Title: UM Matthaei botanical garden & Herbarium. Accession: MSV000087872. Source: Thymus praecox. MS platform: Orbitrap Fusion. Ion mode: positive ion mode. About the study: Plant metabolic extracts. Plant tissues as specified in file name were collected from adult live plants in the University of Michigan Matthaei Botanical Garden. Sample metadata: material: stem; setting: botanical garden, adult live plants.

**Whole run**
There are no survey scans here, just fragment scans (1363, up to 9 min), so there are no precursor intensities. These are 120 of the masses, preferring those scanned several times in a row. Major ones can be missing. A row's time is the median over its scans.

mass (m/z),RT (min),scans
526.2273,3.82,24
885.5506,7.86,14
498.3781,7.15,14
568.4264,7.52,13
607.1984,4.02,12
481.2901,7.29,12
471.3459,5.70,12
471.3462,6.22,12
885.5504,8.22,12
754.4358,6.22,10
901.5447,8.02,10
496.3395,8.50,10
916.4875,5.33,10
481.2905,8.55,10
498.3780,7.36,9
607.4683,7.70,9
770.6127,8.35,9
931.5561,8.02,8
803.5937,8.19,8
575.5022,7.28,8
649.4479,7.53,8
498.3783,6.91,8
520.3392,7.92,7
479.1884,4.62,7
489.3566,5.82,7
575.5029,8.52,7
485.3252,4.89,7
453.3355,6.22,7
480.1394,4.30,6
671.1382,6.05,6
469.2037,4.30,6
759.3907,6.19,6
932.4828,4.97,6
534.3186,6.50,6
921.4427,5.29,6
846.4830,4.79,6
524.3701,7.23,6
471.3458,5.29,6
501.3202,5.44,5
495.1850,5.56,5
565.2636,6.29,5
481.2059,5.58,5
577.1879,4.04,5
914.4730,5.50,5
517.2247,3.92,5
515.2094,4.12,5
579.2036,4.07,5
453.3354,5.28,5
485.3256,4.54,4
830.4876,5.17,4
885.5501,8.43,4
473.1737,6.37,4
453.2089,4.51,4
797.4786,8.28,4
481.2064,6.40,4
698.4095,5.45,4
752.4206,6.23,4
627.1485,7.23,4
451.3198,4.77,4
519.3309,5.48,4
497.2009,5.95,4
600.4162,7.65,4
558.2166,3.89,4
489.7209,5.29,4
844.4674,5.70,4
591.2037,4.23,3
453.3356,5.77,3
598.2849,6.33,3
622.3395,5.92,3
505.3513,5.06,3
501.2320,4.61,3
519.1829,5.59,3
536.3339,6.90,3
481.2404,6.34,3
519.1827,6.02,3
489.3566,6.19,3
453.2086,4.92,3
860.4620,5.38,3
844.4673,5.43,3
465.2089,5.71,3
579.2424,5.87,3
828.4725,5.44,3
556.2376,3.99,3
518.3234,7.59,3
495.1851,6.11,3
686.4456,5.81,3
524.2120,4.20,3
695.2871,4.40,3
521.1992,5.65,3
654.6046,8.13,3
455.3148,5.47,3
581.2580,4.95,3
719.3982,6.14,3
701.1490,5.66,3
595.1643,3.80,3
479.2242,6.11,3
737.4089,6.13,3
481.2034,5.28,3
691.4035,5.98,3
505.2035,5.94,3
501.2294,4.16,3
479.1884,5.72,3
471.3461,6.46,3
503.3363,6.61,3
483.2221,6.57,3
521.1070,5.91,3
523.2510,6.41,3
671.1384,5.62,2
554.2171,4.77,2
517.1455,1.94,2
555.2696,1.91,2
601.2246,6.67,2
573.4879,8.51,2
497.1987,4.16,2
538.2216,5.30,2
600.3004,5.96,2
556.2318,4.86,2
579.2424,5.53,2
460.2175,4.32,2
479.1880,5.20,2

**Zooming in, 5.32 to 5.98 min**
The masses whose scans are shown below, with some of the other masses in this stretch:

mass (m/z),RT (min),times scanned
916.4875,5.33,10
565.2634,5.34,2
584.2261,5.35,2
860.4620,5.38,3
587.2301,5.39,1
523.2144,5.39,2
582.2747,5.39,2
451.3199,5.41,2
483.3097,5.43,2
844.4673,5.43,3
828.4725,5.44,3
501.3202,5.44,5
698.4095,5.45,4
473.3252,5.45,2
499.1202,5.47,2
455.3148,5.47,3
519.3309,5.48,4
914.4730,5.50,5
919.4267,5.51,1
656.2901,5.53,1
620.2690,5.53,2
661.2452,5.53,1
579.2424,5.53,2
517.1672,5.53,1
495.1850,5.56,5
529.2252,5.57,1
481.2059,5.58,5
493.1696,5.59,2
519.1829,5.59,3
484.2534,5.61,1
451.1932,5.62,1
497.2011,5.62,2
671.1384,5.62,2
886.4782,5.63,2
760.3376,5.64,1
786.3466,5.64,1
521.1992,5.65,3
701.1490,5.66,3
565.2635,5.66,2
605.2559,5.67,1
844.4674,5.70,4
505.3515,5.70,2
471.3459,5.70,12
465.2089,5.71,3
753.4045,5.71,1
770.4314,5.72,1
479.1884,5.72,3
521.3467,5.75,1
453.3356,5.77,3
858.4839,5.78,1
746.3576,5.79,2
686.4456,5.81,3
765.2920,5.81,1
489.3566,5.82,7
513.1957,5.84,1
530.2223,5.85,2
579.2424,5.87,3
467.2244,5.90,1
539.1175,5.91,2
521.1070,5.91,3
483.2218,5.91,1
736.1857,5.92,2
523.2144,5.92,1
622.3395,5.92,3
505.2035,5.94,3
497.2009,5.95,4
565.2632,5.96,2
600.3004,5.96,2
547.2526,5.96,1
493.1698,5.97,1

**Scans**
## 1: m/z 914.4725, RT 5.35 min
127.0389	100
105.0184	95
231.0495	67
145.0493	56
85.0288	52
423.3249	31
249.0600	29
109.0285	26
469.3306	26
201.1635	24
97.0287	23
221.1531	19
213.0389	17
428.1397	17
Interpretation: Likely formula C45H68O18 ([M+NH4]+, ion C45H72NO18+).
Assigned peaks:
  85.0288: C4H5O2+
  97.0287: C5H5O2+
  105.0184: C3H5O4+
  109.0285: C6H5O2+
  127.0389: C6H7O3+
  145.0493: C6H9O4+
  201.1635: C15H21+
  213.0389: C9H9O6+
  221.1531: C14H21O2+
  231.0495: C9H11O7+
  249.0600: C9H13O8+
  423.3249: C29H43O2+
  428.1397: C15H26NO13+
  469.3306: C30H45O4+

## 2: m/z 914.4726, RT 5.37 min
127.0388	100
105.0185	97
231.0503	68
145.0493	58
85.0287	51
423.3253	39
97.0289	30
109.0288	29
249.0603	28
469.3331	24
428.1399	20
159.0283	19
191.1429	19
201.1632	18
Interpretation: The ion is C45H72NO18+.
Assigned peaks:
  85.0287: C4H5O2+
  97.0289: C5H5O2+
  105.0185: C3H5O4+
  109.0288: C6H5O2+
  127.0388: C6H7O3+
  145.0493: C6H9O4+
  159.0283: C6H7O5+
  191.1429: C13H19O+
  201.1632: C15H21+
  231.0503: C9H11O7+
  249.0603: C9H13O8+
  423.3253: C29H43O2+
  428.1399: C15H26NO13+
  469.3331: C33H43NO+•

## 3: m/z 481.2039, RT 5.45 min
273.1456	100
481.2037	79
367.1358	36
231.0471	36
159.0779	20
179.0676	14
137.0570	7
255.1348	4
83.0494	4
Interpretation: Likely formula C22H34O10 ([M+Na]+, ion C22H34NaO10+).
Assigned peaks:
  137.0570: C6H10NaO2+
  159.0779: C9H12NaO+
  179.0676: C8H12NaO3+
  231.0471: C7H12NaO7+
  273.1456: C15H22NaO3+
  367.1358: C16H24NaO8+
  481.2037: C22H34NaO10+ precursor

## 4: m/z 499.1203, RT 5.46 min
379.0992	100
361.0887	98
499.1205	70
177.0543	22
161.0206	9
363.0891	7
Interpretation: Likely formula C23H24O11 ([M+Na]+, ion C23H24NaO11+). Class: Cinnamic acids and derivatives.
Assigned peaks:
  161.0206: C7H6NaO3+
  177.0543: C10H9O3+
  361.0887: C16H18NaO8+
  379.0992: C16H20NaO9+
  499.1205: C23H24NaO11+ precursor
Structure candidates for C23H24O11 [M+Na]+, most likely first:
  COc1cc(C=CC(=O)OCC2OC(Oc3ccccc3C(=O)O)C(O)C(O)C2O)ccc1O (0.49)
  something else (0.51)

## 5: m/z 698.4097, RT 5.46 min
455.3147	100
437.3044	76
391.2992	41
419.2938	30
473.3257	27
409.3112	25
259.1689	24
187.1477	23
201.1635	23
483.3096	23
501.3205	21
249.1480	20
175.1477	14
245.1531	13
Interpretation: Likely formula C36H56O12 ([M+NH4]+, ion C36H60NO12+). Class: Prenol lipids.
Assigned peaks:
  175.1477: C13H19+
  187.1477: C14H19+
  201.1635: C15H21+
  245.1531: C16H21O2+
  249.1480: C15H21O3+
  259.1689: C17H23O2+
  409.3112: C28H41O2+
  455.3147: C29H43O4+
  473.3257: C29H45O5+
  501.3205: C30H45O6+
Structure candidates for C36H56O12 [M+NH4]+, most likely first:
  Suavissimoside R1, CC1CCC2(C(=O)OC3OC(CO)C(O)C(O)C3O)CCC3(C)C(=CCC4C5(C)CC(O)C(O)C(C)(C(=O)O)C5CCC43C)C2C1(C)O (0.09)
  CC1(C)CCC2(C(=O)OC3OC(CO)C(O)C(O)C3O)CCC3(C)C(=CCC4C5(C)CC(O)C(O)C(C)(OC=O)C5CCC43C)C2C1O (0.04)
  something else (0.87)

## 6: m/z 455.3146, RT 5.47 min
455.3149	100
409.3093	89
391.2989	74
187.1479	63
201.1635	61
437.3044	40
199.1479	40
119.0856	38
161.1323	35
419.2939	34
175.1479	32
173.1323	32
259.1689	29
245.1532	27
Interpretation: Level 3: related to the [M+H]+ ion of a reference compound, C=C(C)C1CCC2(C(=O)O)CCC3(C)C(CCC4C5(C)CCC(=O)C(C)(C)C5C(O)CC43C)C12, with -CH4 (-16.0313 Da). 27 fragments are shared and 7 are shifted. That gives C29H42O4 ([M+H]+). Treat the relationship as a lead only.
Assigned peaks:
  119.0856: C9H11+
  161.1323: C12H17+
  173.1323: C13H17+
  175.1479: C13H19+
  187.1479: C14H19+
  199.1479: C15H19+
  201.1635: C15H21+
  391.2989: C28H39O+ (loss of CH2O2 + H2O)
  419.2939: C29H39O2+ (loss of 2 H2O)
  437.3044: C29H41O3+ (loss of H2O)
  455.3149: C29H43O4+ precursor

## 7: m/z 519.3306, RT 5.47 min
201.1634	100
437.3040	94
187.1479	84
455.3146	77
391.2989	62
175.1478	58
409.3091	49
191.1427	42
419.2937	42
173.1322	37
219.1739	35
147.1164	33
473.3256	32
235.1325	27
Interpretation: [M+H]+ of C30H46O7; probably CC1(C)CCC2(C(=O)O)CCC3(C)C(=CCC4C5(C)CC(O)C(O)C(C)(C(=O)O)C5CCC43C)C2C1O or a near isomer. Class: Prenol lipids.
Assigned peaks:
  147.1164: C11H15+
  173.1322: C13H17+
  175.1478: C13H19+
  187.1479: C14H19+
  191.1427: C13H19O+
  201.1634: C15H21+
  219.1739: C15H23O+
  235.1325: C14H19O3+
  391.2989: C28H39O+
  409.3091: C28H41O2+
  419.2937: C29H39O2+
  437.3040: C29H41O3+
  455.3146: C29H43O4+ (loss of CH2O2 + H2O)
  473.3256: C29H45O5+ (loss of CH2O2)

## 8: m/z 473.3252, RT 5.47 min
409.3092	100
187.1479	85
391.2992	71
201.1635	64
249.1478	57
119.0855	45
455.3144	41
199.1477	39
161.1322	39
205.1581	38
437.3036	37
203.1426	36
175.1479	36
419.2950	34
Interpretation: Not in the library, but it fragments like a known compound (C=C(C)C1CCC2(C(=O)O)CCC3(C)C(CCC4C5(C)CCC(=O)C(C)(C)C5C(O)CC43C)C12) offset by +1.9793 = +O -CH2. (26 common, 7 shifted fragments) So [M+H]+ of C29H44O5. The scaffold is a hypothesis.
Assigned peaks:
  119.0855: C9H11+
  161.1322: C12H17+
  175.1479: C13H19+
  187.1479: C14H19+
  199.1477: C15H19+
  201.1635: C15H21+
  203.1426: C14H19O+
  205.1581: C14H21O+
  391.2992: C28H39O+
  409.3092: C28H41O2+ (loss of CH2O2 + H2O)
  437.3036: C29H41O3+ (loss of 2 H2O)
  455.3144: C29H43O4+ (loss of H2O)

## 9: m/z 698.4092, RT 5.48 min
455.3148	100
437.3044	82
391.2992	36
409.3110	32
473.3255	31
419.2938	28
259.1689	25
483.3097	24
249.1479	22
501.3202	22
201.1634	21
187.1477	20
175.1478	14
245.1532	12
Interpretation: Likely formula C36H56O12 ([M+NH4]+, ion C36H60NO12+). Class: Prenol lipids.
Assigned peaks:
  175.1478: C13H19+
  187.1477: C14H19+
  201.1634: C15H21+
  245.1532: C16H21O2+
  249.1479: C15H21O3+
  259.1689: C17H23O2+
  409.3110: C28H41O2+
  455.3148: C29H43O4+
  473.3255: C29H45O5+
  501.3202: C30H45O6+
Structure candidates for C36H56O12 [M+NH4]+, most likely first:
  Suavissimoside R1, CC1CCC2(C(=O)OC3OC(CO)C(O)C(O)C3O)CCC3(C)C(=CCC4C5(C)CC(O)C(O)C(C)(C(=O)O)C5CCC43C)C2C1(C)O (0.09)
  CC1(C)CCC2(C(=O)OC3OC(CO)C(O)C(O)C3O)CCC3(C)C(=CCC4C5(C)CC(O)C(O)C(C)(OC=O)C5CCC43C)C2C1O (0.04)
  something else (0.87)

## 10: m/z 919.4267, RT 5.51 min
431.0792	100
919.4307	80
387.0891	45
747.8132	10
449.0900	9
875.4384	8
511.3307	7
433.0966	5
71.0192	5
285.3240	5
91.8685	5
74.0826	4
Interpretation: Elutes with scan 1, and together they fit one molecule, C45H68O18, as [M+NH4]+ there and [M+Na]+ here. So this ion is probably C45H68NaO18+.
Assigned peaks:
  387.0891: C14H20NaO11+
  875.4384: C44H68NaO16+ (loss of CO2)
  919.4307: C45H68NaO18+ precursor

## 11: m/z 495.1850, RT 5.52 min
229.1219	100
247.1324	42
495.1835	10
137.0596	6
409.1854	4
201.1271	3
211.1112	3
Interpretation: Best ion formula, uncertain: C22H32NaO11+. This ion alone may not settle the call.
Assigned peaks:
  137.0596: C8H9O2+
  229.1219: C15H17O2+
  247.1324: C15H19O3+
  495.1835: C22H32NaO11+ precursor

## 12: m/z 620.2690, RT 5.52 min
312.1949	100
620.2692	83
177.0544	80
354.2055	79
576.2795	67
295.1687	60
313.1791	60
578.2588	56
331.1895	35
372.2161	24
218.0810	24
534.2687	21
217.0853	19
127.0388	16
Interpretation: Best ion formula, uncertain: C31H42NO12+. This ion alone may not settle the call.
Assigned peaks:
  127.0388: C6H7O3+
  177.0544: C10H9O3+
  217.0853: C13H13O3+
  218.0810: C12H12NO3+
  295.1687: C20H23O2+
  312.1949: C20H26NO2+
  313.1791: C20H25O3+
  331.1895: C20H27O4+
  354.2055: C22H28NO3+
  372.2161: C22H30NO4+
  534.2687: C28H40NO9+ (loss of C3H2O3)
  576.2795: C30H42NO10+ (loss of CO2)
  578.2588: C29H40NO11+ (loss of C2H2O)
  620.2692: C31H42NO12+ precursor

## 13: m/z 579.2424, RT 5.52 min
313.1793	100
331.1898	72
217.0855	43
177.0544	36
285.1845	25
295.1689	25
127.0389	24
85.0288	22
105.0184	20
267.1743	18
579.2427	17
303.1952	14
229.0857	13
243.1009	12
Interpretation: Likely formula C29H38O12 ([M+H]+, ion C29H39O12+). Class: Prenol lipids.
Assigned peaks:
  85.0288: C4H5O2+
  105.0184: C3H5O4+
  127.0389: C6H7O3+
  177.0544: C10H9O3+
  217.0855: C13H13O3+
  229.0857: C14H13O3+
  243.1009: C15H15O3+
  267.1743: C19H23O+
  285.1845: C19H25O2+
  295.1689: C20H23O2+
  303.1952: C19H27O3+
  313.1793: C20H25O3+
  331.1898: C20H27O4+
  579.2427: C29H39O12+ precursor

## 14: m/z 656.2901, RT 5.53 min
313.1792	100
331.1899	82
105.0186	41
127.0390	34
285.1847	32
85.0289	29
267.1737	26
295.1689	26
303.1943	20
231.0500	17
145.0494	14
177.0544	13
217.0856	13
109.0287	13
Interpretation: Likely formula C31H42O14 ([M+NH4]+, ion C31H46NO14+).
Assigned peaks:
  85.0289: C4H5O2+
  105.0186: C3H5O4+
  109.0287: C6H5O2+
  127.0390: C6H7O3+
  145.0494: C6H9O4+
  177.0544: C10H9O3+
  217.0856: C13H13O3+
  231.0500: C9H11O7+
  267.1737: C19H23O+
  285.1847: C19H25O2+
  295.1689: C20H23O2+
  303.1943: C19H27O3+
  313.1792: C20H25O3+
  331.1899: C20H27O4+

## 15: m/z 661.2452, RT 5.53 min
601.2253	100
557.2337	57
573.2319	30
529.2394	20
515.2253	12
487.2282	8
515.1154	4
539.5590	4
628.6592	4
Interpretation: Appears at about the same time as scan 14, and together they fit one molecule, C31H42O14, as [M+NH4]+ there and [M+Na]+ here. That would make the ion C31H42NaO14+.
Assigned peaks:
  487.2282: C25H36NaO8+
  515.1154: C23H24NaO12+
  529.2394: C27H38NaO9+
  557.2337: C28H38NaO10+
  601.2253: C29H38NaO12+ (loss of C2H4O2)

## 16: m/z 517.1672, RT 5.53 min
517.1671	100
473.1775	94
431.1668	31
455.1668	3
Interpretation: Likely formula C24H30O11 ([M+Na]+, ion C24H30NaO11+).
Assigned peaks:
  431.1668: C21H28NaO8+ (loss of C3H2O3)
  473.1775: C23H30NaO9+ (loss of CO2)
  517.1671: C24H30NaO11+ precursor

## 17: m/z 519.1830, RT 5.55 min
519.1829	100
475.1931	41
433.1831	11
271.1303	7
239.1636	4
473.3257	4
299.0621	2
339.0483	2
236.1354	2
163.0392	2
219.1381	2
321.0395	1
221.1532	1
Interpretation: Likely formula C24H32O11 ([M+Na]+, ion C24H32NaO11+).
Assigned peaks:
  163.0392: C9H7O3+
  239.1636: C14H23O3+
  271.1303: C15H20NaO3+
  433.1831: C21H30NaO8+ (loss of C3H2O3)
  475.1931: C23H32NaO9+ (loss of CO2)
  519.1829: C24H32NaO11+ precursor

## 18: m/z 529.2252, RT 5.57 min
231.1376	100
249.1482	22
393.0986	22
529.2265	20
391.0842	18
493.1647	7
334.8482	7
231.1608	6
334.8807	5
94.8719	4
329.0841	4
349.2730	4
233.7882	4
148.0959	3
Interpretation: Best ion formula, uncertain: C23H38NaO12+. This ion alone may not settle the call.
Assigned peaks:
  231.1376: C15H19O2+
  249.1482: C15H21O3+
  391.0842: C13H20NaO12+
  393.0986: C13H22NaO12+
  529.2265: C23H38NaO12+ precursor

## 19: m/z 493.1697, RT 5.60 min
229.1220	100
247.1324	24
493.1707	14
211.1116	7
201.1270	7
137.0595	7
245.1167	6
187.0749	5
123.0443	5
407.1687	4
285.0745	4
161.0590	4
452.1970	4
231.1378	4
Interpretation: The ion is C24H29O11+. Class: Prenol lipids.
Assigned peaks:
  123.0443: C7H7O2+
  137.0595: C8H9O2+
  187.0749: C12H11O2+
  201.1270: C14H17O+
  211.1116: C15H15O+
  229.1220: C15H17O2+
  245.1167: C15H17O3+
  247.1324: C15H19O3+
  285.0745: C16H13O5+
  407.1687: C21H27O8+ (loss of C3H2O3)
  493.1707: C24H29O11+ precursor

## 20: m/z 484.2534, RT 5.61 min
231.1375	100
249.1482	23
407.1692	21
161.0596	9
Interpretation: Best ion formula, uncertain: C24H38NO9+.
Assigned peaks:
  161.0596: C10H9O2+
  231.1375: C15H19O2+
  249.1482: C15H21O3+
  407.1692: C21H27O8+

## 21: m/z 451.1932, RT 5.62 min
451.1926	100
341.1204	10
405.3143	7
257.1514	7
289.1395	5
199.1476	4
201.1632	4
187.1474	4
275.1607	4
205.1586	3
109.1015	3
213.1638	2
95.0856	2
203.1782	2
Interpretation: Best ion formula, uncertain: C30H27O4+. Possibly formed in the source.

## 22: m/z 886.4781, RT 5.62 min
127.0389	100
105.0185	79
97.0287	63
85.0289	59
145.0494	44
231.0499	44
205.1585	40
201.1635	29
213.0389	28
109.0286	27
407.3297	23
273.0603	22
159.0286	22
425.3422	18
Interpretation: Likely formula C44H68O17 ([M+NH4]+, ion C44H72NO17+).
Assigned peaks:
  85.0289: C4H5O2+
  97.0287: C5H5O2+
  105.0185: C3H5O4+
  109.0286: C6H5O2+
  127.0389: C6H7O3+
  145.0494: C6H9O4+
  159.0286: C6H7O5+
  201.1635: C15H21+
  205.1585: C14H21O+
  213.0389: C9H9O6+
  231.0499: C9H11O7+
  273.0603: C11H13O8+
  407.3297: C29H43O+
  425.3422: C29H45O2+

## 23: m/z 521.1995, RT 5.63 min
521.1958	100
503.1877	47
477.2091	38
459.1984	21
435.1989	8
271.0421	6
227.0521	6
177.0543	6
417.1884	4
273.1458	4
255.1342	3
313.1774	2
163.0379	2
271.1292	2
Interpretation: Likely formula C24H34O11 ([M+Na]+, ion C24H34NaO11+). Class: Prenol lipids.
Assigned peaks:
  177.0543: C10H9O3+
  227.0521: C8H12NaO6+
  255.1342: C15H20NaO2+
  271.0421: C9H12NaO8+
  273.1458: C15H22NaO3+
  313.1774: C18H26NaO3+
  435.1989: C21H32NaO8+ (loss of C3H2O3)
  459.1984: C23H32NaO8+ (loss of CH2O3)
  477.2091: C23H34NaO9+ (loss of CO2)
  503.1877: C24H32NaO10+ (loss of H2O)
  521.1958: C24H34NaO11+ precursor

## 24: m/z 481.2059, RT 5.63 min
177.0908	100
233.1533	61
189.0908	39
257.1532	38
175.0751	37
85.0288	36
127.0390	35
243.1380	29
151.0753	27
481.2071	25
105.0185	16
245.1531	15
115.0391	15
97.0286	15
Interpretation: Likely formula C24H32O10 ([M+H]+, ion C24H33O10+).
Assigned peaks:
  85.0288: C4H5O2+
  97.0286: C5H5O2+
  105.0185: C3H5O4+
  115.0391: C5H7O3+
  127.0390: C6H7O3+
  151.0753: C9H11O2+
  175.0751: C11H11O2+
  177.0908: C11H13O2+
  189.0908: C12H13O2+
  233.1533: C15H21O2+
  243.1380: C16H19O2+
  245.1531: C16H21O2+
  257.1532: C17H21O2+
  481.2071: C24H33O10+ precursor

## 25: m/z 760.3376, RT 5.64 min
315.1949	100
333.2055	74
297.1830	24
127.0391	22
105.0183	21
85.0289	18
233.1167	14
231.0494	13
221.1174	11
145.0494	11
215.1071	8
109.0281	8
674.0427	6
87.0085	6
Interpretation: Likely formula C35H50O17 ([M+NH4]+, ion C35H54NO17+).
Assigned peaks:
  85.0289: C4H5O2+
  87.0085: C3H3O3+
  105.0183: C3H5O4+
  109.0281: C6H5O2+
  127.0391: C6H7O3+
  145.0494: C6H9O4+
  215.1071: C14H15O2+
  221.1174: C13H17O3+
  231.0494: C9H11O7+
  233.1167: C14H17O3+
  297.1830: C20H25O2+
  315.1949: C20H27O3+
  333.2055: C20H29O4+

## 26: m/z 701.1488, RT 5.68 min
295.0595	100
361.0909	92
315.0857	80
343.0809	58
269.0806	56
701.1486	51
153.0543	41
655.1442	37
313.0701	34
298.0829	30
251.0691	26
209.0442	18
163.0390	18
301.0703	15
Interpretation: Likely formula C36H28O15 ([M+H]+, ion C36H29O15+).
Assigned peaks:
  153.0543: C8H9O3+
  163.0390: C9H7O3+
  209.0442: C10H9O5+
  251.0691: C16H11O3+
  269.0806: C16H13O4+
  295.0595: C17H11O5+
  298.0829: C17H14O5+•
  301.0703: C16H13O6+
  313.0701: C17H13O6+
  315.0857: C17H15O6+
  343.0809: C18H15O7+
  361.0909: C18H17O8+
  655.1442: C35H27O13+ (loss of CH2O2)
  701.1486: C36H29O15+ precursor

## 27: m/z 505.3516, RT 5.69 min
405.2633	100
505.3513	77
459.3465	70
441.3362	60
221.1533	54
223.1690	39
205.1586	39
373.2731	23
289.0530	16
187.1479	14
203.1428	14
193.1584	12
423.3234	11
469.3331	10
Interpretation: Likely formula C30H48O6 ([M+H]+, ion C30H49O6+).
Assigned peaks:
  187.1479: C14H19+
  193.1584: C13H21O+
  203.1428: C14H19O+
  205.1586: C14H21O+
  221.1533: C14H21O2+
  223.1690: C14H23O2+
  373.2731: C24H37O3+
  405.2633: C24H37O5+
  423.3234: C29H43O2+
  441.3362: C29H45O3+ (loss of CH2O2 + H2O)
  459.3465: C29H47O4+ (loss of CH2O2)
  505.3513: C30H49O6+ precursor

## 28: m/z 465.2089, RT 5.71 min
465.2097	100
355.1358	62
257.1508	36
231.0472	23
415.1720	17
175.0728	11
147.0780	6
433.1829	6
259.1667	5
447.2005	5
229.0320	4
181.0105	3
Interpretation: Likely formula C22H34O9 ([M+Na]+, ion C22H34NaO9+).
Assigned peaks:
  147.0780: C8H12NaO+
  175.0728: C9H12NaO2+
  181.0105: C6H6NaO5+
  229.0320: C7H10NaO7+
  231.0472: C7H12NaO7+
  257.1508: C15H22NaO2+
  259.1667: C15H24NaO2+
  355.1358: C15H24NaO8+
  433.1829: C21H30NaO8+ (loss of CH4O)
  447.2005: C22H32NaO8+ (loss of H2O)
  465.2097: C22H34NaO9+ precursor

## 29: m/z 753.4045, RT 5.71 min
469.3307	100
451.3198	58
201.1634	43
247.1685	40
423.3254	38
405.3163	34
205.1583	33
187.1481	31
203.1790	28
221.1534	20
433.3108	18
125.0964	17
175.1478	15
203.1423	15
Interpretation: Likely formula C39H60O14 ([M+H]+, ion C39H61O14+).
Assigned peaks:
  125.0964: C8H13O+
  175.1478: C13H19+
  187.1481: C14H19+
  201.1634: C15H21+
  203.1423: C14H19O+
  203.1790: C15H23+
  205.1583: C14H21O+
  221.1534: C14H21O2+
  247.1685: C16H23O2+
  405.3163: C29H41O+
  423.3254: C29H43O2+
  433.3108: C30H41O2+
  451.3198: C30H43O3+
  469.3307: C30H45O4+

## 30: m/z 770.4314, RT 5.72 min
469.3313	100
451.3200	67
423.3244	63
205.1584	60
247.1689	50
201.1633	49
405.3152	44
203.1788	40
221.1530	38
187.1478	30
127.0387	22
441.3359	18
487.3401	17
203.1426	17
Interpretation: Comes out with scan 29, and together they fit one molecule, C39H60O14, as [M+H]+ there and [M+NH4]+ here. So this ion is probably C39H64NO14+.
Assigned peaks:
  127.0387: C6H7O3+
  187.1478: C14H19+
  201.1633: C15H21+
  203.1426: C14H19O+
  203.1788: C15H23+
  205.1584: C14H21O+
  221.1530: C14H21O2+
  247.1689: C16H23O2+
  405.3152: C29H41O+
  423.3244: C29H43O2+
  441.3359: C29H45O3+
  451.3200: C30H43O3+
  469.3313: C30H45O4+
  487.3401: C30H47O5+

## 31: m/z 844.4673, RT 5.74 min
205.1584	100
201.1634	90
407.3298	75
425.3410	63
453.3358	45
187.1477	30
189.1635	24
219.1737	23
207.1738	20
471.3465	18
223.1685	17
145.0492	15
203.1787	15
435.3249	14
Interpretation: Likely formula C42H66O16 ([M+NH4]+, ion C42H70NO16+).
Assigned peaks:
  145.0492: C6H9O4+
  187.1477: C14H19+
  189.1635: C14H21+
  201.1634: C15H21+
  203.1787: C15H23+
  205.1584: C14H21O+
  207.1738: C14H23O+
  219.1737: C15H23O+
  223.1685: C14H23O2+
  407.3298: C29H43O+
  425.3410: C29H45O2+
  435.3249: C30H43O2+
  453.3358: C30H45O3+
  471.3465: C30H47O4+

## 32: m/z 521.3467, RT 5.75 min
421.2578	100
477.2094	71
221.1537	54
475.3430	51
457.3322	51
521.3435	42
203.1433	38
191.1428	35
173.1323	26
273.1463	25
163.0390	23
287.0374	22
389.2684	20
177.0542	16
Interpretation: Best ion formula, uncertain: C30H49O7+.
Assigned peaks:
  163.0390: C9H7O3+
  173.1323: C13H17+
  177.0542: C10H9O3+
  191.1428: C13H19O+
  203.1433: C14H19O+
  221.1537: C14H21O2+
  389.2684: C24H37O4+
  421.2578: C24H37O6+
  457.3322: C29H45O4+ (loss of CH2O2 + H2O)
  475.3430: C29H47O5+ (loss of CH2O2)
  521.3435: C30H49O7+ precursor

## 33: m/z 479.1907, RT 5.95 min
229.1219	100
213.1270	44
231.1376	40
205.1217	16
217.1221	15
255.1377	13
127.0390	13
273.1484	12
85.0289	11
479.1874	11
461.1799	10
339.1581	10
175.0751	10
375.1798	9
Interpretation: The ion is C24H31O10+.
Assigned peaks:
  85.0289: C4H5O2+
  127.0390: C6H7O3+
  175.0751: C11H11O2+
  205.1217: C13H17O2+
  213.1270: C15H17O+
  217.1221: C14H17O2+
  229.1219: C15H17O2+
  231.1376: C15H19O2+
  255.1377: C17H19O2+
  273.1484: C17H21O3+
  339.1581: C21H23O4+
  375.1798: C21H27O6+
  461.1799: C24H29O9+ (loss of H2O)
  479.1874: C24H31O10+ precursor

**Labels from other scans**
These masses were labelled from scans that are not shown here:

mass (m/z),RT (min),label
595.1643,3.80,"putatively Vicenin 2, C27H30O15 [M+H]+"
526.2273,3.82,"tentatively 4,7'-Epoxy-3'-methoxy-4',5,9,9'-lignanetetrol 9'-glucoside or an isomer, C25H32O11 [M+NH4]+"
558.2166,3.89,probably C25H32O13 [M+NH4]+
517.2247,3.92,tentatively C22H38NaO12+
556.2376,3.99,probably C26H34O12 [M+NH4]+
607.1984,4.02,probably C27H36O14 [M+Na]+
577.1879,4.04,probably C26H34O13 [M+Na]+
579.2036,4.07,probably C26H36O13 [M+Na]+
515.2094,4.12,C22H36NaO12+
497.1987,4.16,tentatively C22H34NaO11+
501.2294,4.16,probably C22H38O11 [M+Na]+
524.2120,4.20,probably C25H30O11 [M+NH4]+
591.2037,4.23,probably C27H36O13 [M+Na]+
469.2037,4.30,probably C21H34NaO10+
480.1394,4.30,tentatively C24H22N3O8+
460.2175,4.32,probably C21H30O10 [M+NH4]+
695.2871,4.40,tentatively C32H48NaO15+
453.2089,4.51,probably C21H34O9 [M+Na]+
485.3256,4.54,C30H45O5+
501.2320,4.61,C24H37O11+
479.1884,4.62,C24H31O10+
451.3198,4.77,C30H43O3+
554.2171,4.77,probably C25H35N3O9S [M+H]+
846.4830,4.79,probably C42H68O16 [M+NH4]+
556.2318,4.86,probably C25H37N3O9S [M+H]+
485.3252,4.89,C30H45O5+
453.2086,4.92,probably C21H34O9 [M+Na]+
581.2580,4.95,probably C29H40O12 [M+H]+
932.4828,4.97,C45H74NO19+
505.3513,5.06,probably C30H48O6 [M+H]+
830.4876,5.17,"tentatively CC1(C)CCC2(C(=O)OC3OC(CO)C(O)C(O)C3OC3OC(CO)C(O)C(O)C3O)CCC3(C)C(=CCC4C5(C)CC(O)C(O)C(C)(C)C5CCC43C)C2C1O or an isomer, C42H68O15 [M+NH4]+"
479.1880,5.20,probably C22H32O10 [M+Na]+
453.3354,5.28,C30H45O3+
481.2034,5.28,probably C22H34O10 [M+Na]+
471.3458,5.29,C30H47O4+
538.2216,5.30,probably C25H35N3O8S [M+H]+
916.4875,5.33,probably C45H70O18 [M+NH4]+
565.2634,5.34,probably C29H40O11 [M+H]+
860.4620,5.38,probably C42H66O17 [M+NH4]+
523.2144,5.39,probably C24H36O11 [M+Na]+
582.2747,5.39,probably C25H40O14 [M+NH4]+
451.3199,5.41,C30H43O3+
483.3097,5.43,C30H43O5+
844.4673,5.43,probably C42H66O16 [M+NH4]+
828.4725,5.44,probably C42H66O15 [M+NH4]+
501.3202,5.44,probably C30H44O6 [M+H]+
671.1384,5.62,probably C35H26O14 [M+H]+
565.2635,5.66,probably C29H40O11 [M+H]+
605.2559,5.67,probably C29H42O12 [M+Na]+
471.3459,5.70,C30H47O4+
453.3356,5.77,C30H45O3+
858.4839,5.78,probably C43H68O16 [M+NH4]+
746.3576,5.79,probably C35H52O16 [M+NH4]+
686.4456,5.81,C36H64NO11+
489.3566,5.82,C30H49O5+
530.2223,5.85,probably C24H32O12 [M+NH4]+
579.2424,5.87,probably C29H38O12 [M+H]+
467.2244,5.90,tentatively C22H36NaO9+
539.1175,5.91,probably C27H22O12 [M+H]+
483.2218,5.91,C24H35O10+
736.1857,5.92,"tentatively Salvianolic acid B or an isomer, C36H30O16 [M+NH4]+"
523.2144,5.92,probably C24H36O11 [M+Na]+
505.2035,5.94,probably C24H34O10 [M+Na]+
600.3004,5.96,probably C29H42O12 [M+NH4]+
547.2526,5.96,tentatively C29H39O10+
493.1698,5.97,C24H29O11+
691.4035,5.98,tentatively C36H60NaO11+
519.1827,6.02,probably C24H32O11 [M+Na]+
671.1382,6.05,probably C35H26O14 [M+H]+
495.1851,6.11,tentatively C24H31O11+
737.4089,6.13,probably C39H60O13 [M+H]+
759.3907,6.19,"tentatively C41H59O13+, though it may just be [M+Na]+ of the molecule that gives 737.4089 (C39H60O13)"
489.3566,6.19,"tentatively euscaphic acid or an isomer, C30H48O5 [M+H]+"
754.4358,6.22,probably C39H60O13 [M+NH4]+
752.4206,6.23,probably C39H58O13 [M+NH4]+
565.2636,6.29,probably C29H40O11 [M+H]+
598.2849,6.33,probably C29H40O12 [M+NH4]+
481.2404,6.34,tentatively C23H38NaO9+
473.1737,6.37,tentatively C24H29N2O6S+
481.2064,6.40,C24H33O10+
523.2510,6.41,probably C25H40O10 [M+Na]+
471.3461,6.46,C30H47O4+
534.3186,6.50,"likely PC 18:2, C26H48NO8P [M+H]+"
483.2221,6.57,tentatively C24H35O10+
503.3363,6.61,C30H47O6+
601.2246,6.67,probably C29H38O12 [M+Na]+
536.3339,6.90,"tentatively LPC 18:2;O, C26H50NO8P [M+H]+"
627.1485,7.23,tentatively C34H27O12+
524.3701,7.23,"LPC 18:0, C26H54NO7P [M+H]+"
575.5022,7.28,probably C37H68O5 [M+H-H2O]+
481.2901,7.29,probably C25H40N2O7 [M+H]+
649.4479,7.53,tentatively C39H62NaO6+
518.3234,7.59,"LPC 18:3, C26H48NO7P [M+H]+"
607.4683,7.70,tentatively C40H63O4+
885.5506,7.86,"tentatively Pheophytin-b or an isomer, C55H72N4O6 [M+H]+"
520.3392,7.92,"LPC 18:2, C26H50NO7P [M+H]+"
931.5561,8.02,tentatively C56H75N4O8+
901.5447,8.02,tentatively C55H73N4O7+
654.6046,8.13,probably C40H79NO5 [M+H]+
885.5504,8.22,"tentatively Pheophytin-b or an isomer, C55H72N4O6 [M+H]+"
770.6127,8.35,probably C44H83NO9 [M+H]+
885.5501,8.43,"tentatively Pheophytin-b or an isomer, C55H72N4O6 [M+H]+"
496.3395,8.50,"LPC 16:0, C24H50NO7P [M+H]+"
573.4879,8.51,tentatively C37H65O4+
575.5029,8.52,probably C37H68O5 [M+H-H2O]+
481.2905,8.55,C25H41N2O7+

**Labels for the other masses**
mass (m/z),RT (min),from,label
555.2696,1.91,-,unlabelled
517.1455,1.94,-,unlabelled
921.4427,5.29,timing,probably [M+Na]+ of the molecule that gives 916.4875 (C45H70O18)
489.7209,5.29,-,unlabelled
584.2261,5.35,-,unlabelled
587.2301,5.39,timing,probably [M+Na]+ of the molecule that gives 582.2747 (C25H40O14)
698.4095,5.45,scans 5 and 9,probably C36H56O12 [M+NH4]+
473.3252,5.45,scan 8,probably C29H44O5 [M+H]+
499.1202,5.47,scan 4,probably C23H24O11 [M+Na]+
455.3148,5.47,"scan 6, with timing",probably [M+H-H2O]+ of the molecule that gives 473.3252 (C29H44O5)
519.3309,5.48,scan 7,"likely CC1(C)CCC2(C(=O)O)CCC3(C)C(=CCC4C5(C)CC(O)C(O)C(C)(C(=O)O)C5CCC43C)C2C1O or an isomer, C30H46O7 [M+H]+"
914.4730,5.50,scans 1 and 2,probably C45H68O18 [M+NH4]+
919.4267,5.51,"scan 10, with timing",probably [M+Na]+ of the molecule that gives 914.4730 (C45H68O18)
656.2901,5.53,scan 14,probably C31H42O14 [M+NH4]+
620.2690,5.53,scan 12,tentatively C31H42NO12+
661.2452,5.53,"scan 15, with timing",probably [M+Na]+ of the molecule that gives 656.2901 (C31H42O14)
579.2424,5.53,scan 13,probably C29H38O12 [M+H]+
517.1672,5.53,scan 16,probably C24H30O11 [M+Na]+
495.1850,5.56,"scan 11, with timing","tentatively C22H32NaO11+, though it may just be [M+H]+ of the molecule that gives 517.1672 (C24H30O11)"
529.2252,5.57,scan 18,tentatively C23H38NaO12+
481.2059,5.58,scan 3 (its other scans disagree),probably C22H34O10 [M+Na]+
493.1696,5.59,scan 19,C24H29O11+
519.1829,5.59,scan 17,probably C24H32O11 [M+Na]+
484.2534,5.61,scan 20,tentatively C24H38NO9+
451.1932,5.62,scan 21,tentatively C30H27O4+
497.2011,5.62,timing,probably [M+H]+ of the molecule that gives 519.1829 (C24H32O11)
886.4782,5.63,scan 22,probably C44H68O17 [M+NH4]+
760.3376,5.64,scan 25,probably C35H50O17 [M+NH4]+
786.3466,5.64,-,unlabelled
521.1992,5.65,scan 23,probably C24H34O11 [M+Na]+
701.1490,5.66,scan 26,probably C36H28O15 [M+H]+
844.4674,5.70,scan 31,probably C42H66O16 [M+NH4]+
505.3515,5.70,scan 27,probably C30H48O6 [M+H]+
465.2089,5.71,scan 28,probably C22H34O9 [M+Na]+
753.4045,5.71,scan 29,probably C39H60O14 [M+H]+
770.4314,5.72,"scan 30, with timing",probably [M+NH4]+ of the molecule that gives 753.4045 (C39H60O14)
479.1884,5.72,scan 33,C24H31O10+
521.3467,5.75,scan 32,tentatively C30H49O7+
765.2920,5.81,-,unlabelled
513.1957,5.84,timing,probably [M+H]+ of the molecule that gives 530.2223 (C24H32O12)
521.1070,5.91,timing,probably [M+H-H2O]+ of the molecule that gives 539.1175 (C27H22O12)
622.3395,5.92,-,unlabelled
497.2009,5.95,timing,probably [M+H]+ of the molecule that gives 519.1827 (C24H32O11)
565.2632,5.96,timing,probably [M+H-H2O]+ of the molecule that gives 600.3004 (C29H42O12)
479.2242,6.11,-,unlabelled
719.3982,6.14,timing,probably [M+H-H2O]+ of the molecule that gives 737.4089 (C39H60O13)
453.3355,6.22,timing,probably [M+H-2H2O]+ of the molecule that gives 489.3566 (tentatively euscaphic acid or an isomer)
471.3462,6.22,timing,probably [M+H-H2O]+ of the molecule that gives 489.3566 (tentatively euscaphic acid or an isomer)
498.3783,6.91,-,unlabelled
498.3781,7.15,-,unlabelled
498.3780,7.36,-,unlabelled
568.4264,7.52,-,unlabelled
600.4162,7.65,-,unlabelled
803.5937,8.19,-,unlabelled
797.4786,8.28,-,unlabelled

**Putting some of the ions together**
- At 5.33 min, 2 masses probably come from one molecule, C45H70O18: 916.4875 [M+NH4]+ and 921.4427 [M+Na]+.
- At 5.39 min, 2 masses probably come from one molecule, C25H40O14: 582.2747 [M+NH4]+ and 587.2301 [M+Na]+.
- At 5.45 min, 2 masses probably come from one molecule, C29H44O5: 473.3252 [M+H]+ and 455.3148 [M+H-H2O]+.
- At 5.50 min, 2 masses probably come from one molecule, C45H68O18: 914.4730 [M+NH4]+ and 919.4267 [M+Na]+.
- At 5.53 min, 2 masses probably come from one molecule, C31H42O14: 656.2901 [M+NH4]+ and 661.2452 [M+Na]+.
- At 5.59 min, 2 masses probably come from one molecule, C24H32O11: 519.1829 [M+Na]+ and 497.2011 [M+H]+.
- At 5.71 min, 2 masses probably come from one molecule, C39H60O14: 753.4045 [M+H]+ and 770.4314 [M+NH4]+.
- At 5.85 min, 2 masses probably come from one molecule, C24H32O12: 530.2223 [M+NH4]+ and 513.1957 [M+H]+.
- At 5.91 min, 2 masses probably come from one molecule, C27H22O12: 539.1175 [M+H]+ and 521.1070 [M+H-H2O]+.
- At 5.96 min, 2 masses probably come from one molecule, C29H42O12: 600.3004 [M+NH4]+ and 565.2632 [M+H-H2O]+.
- At 6.02 min, 2 masses probably come from one molecule, C24H32O11: 519.1827 [M+Na]+ and 497.2009 [M+H]+.
- At 6.13 min, 2 masses probably come from one molecule, C39H60O13: 737.4089 [M+H]+ and 719.3982 [M+H-H2O]+.
- At 6.19 min, 3 masses probably come from one molecule, tentatively euscaphic acid or an isomer (C30H48O5): 489.3566 [M+H]+, 471.3462 [M+H-H2O]+ and 453.3355 [M+H-2H2O]+.